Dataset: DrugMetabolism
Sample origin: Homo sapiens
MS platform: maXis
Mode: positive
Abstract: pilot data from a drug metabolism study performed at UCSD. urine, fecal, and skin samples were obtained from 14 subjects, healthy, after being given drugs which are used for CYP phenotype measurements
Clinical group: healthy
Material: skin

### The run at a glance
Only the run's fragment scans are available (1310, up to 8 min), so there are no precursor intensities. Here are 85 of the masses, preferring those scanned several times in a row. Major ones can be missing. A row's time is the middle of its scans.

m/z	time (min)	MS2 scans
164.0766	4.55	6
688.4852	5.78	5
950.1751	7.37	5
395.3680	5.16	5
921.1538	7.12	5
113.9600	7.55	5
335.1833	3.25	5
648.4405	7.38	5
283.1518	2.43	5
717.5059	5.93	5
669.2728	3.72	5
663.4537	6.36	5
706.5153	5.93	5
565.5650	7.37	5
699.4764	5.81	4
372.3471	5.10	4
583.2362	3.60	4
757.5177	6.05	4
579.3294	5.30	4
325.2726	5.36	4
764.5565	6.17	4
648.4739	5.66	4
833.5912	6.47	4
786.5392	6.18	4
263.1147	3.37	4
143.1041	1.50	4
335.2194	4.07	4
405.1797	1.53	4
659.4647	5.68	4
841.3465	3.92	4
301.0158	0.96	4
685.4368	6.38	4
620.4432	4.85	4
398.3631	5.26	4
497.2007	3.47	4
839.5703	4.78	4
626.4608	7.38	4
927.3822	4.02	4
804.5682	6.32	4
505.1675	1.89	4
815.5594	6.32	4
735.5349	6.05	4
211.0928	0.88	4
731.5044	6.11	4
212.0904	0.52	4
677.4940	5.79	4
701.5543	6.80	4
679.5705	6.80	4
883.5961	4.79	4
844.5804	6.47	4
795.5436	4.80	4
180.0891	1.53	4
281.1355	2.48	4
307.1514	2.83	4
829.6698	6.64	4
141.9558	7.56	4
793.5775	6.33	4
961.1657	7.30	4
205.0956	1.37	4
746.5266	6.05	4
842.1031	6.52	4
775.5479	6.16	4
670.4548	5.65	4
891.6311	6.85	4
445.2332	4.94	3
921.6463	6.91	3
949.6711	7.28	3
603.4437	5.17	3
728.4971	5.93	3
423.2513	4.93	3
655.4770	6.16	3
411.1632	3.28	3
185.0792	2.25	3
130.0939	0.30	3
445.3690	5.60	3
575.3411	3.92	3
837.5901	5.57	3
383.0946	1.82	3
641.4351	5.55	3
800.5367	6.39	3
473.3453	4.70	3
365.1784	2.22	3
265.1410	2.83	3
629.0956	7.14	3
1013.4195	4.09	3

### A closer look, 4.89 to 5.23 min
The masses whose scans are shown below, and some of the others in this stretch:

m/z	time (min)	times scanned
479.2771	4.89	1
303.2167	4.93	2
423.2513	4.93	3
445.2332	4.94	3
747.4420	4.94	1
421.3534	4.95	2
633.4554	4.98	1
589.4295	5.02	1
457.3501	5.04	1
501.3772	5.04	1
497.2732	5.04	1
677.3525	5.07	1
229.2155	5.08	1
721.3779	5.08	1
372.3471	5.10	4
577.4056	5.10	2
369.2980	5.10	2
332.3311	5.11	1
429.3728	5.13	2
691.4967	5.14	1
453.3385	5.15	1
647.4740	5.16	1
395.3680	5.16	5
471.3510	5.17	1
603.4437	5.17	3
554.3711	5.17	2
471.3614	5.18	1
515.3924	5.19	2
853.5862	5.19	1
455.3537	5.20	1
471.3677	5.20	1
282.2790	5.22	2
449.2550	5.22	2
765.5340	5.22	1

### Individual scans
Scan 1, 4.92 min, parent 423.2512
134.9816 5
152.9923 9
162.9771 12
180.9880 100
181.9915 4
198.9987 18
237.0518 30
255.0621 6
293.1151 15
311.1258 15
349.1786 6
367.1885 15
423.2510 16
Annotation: Precursor loses C4H8 to 367.1885. Likely dibutyl 2-dibutoxyphosphorylbutanedioate, CCCCOC(=O)CC(C(=O)OCCCC)P(=O)(OCCCC)OCCCC (C20H39O7P, [M+H]+). Confidence 0.76.
Chance of each structure for C20H39O7P [M+H]+:
  dibutyl 2-dibutoxyphosphorylbutanedioate, CCCCOC(=O)CC(C(=O)OCCCC)P(=O)(OCCCC)OCCCC 0.76
  none of these 0.24

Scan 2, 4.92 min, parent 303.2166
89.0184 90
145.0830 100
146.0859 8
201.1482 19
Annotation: Ion formula C16H31O5+; adduct and structure open. A better scan would help confirm this. Much of the strong signal is not assigned to this ion.

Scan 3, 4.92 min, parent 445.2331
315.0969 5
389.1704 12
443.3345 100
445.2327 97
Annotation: Elutes with scan 1, and the two masses fit one molecule, C20H39O7P, as [M+H]+ there and [M+Na]+ here. That would make the ion C20H39NaO7P+.

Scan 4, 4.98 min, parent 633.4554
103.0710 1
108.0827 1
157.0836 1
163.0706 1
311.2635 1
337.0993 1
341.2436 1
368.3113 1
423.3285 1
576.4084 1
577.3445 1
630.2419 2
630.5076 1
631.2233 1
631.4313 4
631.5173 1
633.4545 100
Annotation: Tentative composition C32H66NaO10+. Another ion of the same compound would help confirm this.

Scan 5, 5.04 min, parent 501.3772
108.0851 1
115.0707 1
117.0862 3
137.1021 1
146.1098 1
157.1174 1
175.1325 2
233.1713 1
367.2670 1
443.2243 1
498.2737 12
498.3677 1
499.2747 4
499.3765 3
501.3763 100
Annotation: Tentative composition C26H54NaO7+. Another ion of the same compound would help confirm this.

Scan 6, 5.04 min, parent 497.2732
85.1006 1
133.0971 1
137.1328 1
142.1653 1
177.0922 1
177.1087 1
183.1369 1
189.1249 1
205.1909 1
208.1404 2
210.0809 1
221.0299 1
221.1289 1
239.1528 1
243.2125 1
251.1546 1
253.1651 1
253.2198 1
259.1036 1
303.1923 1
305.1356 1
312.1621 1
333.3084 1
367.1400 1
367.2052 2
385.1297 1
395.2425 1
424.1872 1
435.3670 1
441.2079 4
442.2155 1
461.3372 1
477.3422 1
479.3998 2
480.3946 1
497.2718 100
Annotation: Precursor loses C4H8 to 441.2079. C24H42NaO9+; most likely C24H42O9 as [M+Na]+. No structure assigned. Confidence 0.90. Class: Carboxylic acids and derivatives. Another ion of the same compound would help confirm this.

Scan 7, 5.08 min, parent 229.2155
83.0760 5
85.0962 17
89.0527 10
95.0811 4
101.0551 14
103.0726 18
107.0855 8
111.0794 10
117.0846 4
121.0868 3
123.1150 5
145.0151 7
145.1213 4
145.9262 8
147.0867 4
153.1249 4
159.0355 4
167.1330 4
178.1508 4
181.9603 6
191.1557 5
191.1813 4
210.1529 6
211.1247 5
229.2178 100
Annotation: Ion formula C14H29O2+; adduct and structure open. A better scan would help confirm this.

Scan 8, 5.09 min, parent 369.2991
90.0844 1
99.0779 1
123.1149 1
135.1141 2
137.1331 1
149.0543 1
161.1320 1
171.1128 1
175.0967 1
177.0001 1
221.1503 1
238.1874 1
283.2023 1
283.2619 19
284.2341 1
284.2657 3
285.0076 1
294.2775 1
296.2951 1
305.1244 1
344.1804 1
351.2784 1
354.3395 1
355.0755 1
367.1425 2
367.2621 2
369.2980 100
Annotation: Tentative composition C22H41O4+. Confidence 0.67.
Chance of each structure for C22H40O4 [M+H]+:
  2-(2-methylprop-2-enoyloxy)ethyl hexadecanoate, C=C(C)C(=O)OCCOC(=O)CCCCCCCCCCCCCCC 0.37
  none of these 0.63

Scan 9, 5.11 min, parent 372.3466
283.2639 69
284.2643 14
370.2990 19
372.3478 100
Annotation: [M]+ of C22H46NO3; a weak lead is 2-hexadecanoyloxyethyl-(2-hydroxyethyl)-dimethylazanium, CCCCCCCCCCCCCCCC(=O)OCC[N+](C)(C)CCO or something close to it. Confidence 0.68.

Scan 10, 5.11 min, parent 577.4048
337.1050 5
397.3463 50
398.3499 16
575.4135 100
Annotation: Tentative composition C34H57O7+. A better scan would help confirm this. Much of the strong signal is not assigned to this ion.

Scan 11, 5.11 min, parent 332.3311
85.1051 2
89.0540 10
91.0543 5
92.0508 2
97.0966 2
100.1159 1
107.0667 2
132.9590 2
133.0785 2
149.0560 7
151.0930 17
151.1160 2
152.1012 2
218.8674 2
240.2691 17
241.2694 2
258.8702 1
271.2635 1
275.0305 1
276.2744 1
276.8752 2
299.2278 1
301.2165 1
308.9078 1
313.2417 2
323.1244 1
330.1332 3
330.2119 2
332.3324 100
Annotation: Tentative composition C23H42N+.

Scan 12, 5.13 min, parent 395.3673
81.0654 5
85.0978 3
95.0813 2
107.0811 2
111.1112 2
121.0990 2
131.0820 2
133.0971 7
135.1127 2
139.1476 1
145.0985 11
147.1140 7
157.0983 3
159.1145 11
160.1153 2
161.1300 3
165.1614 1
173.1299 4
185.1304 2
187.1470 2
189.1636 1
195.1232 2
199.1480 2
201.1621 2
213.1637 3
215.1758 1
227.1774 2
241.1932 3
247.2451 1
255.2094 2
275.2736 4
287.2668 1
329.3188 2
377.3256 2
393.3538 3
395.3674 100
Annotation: Tentative composition C29H47+. A better scan would help confirm this.

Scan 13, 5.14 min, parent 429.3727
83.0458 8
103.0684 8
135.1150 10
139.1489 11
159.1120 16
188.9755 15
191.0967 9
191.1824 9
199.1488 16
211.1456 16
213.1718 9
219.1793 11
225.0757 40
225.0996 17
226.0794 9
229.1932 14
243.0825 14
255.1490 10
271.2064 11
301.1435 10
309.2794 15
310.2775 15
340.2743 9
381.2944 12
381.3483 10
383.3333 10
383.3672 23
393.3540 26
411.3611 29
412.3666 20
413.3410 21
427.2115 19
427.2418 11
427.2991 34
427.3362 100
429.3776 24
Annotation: Precursor loses H2O to 411.3611, CH2O2 to 383.3672. Tentative composition C29H49O2+.

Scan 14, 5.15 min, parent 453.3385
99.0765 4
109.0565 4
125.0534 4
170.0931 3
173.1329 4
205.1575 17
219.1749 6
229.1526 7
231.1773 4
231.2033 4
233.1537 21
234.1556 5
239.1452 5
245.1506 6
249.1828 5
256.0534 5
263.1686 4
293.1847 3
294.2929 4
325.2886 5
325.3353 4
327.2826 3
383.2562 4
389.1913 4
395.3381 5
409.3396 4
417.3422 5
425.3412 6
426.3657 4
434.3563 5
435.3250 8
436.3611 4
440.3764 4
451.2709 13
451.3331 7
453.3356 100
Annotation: Precursor loses H2O to 435.3250, CO to 425.3412. Tentative composition C30H45O3+.

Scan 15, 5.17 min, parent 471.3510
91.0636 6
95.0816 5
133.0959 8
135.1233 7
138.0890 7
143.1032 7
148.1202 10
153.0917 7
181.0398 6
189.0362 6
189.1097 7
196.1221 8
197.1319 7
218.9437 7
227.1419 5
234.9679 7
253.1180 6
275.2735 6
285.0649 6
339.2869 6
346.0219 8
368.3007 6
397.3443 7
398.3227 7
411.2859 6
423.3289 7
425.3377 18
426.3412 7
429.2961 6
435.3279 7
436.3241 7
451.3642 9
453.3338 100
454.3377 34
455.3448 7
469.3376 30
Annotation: Tentative composition C30H47O4+. A better scan would help confirm this. Confidence 0.84.
Chance of each structure for C30H46O4 [M+H]+:
  enoxolone, CC1(C(=O)O)CCC2(C)CCC3(C)C(=CC(=O)C4C5(C)CCC(O)C(C)(C)C5CCC43C)C2C1 0.19
  Gypsogenin, CC1(C)CCC2(C(=O)O)CCC3(C)C(=CCC4C5(C)CCC(O)C(C)(C=O)C5CCC43C)C2C1 0.04
  none of these 0.77

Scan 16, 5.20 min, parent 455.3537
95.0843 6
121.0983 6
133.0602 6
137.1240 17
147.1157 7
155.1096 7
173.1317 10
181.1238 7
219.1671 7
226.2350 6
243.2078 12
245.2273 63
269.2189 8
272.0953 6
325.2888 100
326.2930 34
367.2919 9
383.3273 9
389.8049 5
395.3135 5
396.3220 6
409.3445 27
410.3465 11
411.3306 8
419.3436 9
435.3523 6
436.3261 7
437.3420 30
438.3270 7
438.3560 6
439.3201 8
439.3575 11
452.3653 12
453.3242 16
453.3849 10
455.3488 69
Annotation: Precursor loses H2O to 437.3420, CH2O2 to 409.3445. Tentative composition C30H47O3+. Confidence 0.82.

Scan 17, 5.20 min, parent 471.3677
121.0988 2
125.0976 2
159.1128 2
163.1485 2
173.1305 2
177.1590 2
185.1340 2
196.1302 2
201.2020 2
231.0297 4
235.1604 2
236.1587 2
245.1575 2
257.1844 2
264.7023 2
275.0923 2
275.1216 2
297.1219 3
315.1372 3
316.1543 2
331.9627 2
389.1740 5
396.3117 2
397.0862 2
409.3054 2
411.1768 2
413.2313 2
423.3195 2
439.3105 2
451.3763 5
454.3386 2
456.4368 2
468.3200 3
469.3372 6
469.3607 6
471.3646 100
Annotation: Precursor loses NH3 to 454.3386. Low-mass fragments fit 163.1485 C12H19+.

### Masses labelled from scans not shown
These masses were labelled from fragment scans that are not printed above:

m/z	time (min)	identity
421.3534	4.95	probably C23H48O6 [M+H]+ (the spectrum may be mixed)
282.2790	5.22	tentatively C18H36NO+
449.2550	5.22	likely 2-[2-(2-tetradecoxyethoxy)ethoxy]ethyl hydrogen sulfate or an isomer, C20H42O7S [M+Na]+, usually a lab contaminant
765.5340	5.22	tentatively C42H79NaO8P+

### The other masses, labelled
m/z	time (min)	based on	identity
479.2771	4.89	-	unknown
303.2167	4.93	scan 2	probably C16H31O5+ (the spectrum may be mixed)
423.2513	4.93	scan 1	likely dibutyl 2-dibutoxyphosphorylbutanedioate, C20H39O7P [M+H]+, usually a lab contaminant
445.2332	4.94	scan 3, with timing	probably [M+Na]+ of the molecule that gives 423.2513 (likely dibutyl 2-dibutoxyphosphorylbutanedioate), usually a lab contaminant
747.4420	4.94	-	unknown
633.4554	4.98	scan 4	tentatively C32H66NaO10+
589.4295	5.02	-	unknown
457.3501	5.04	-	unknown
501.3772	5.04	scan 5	tentatively C26H54NaO7+
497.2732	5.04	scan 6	probably C24H42O9 [M+Na]+
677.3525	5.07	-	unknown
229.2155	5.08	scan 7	probably C14H29O2+
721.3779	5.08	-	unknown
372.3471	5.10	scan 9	tentatively 2-hexadecanoyloxyethyl-(2-hydroxyethyl)-dimethylazanium or an isomer, C22H46NO3 [M]+
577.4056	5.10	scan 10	tentatively C34H57O7+ (the spectrum may be mixed)
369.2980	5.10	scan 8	tentatively C22H41O4+
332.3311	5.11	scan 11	tentatively C23H42N+
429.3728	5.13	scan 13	tentatively C29H49O2+
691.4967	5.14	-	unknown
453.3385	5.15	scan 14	tentatively C30H45O3+
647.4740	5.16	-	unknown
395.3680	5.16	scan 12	tentatively C29H47+
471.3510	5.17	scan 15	tentatively C30H47O4+
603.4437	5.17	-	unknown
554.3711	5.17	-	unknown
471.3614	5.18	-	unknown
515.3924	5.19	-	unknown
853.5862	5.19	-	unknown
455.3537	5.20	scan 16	tentatively C30H47O3+
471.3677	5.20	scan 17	unknown

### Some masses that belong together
- At 4.93 min, 2 masses probably come from one molecule, likely dibutyl 2-dibutoxyphosphorylbutanedioate (C20H39O7P), usually a lab contaminant: 423.2513 [M+H]+ and 445.2332 [M+Na]+.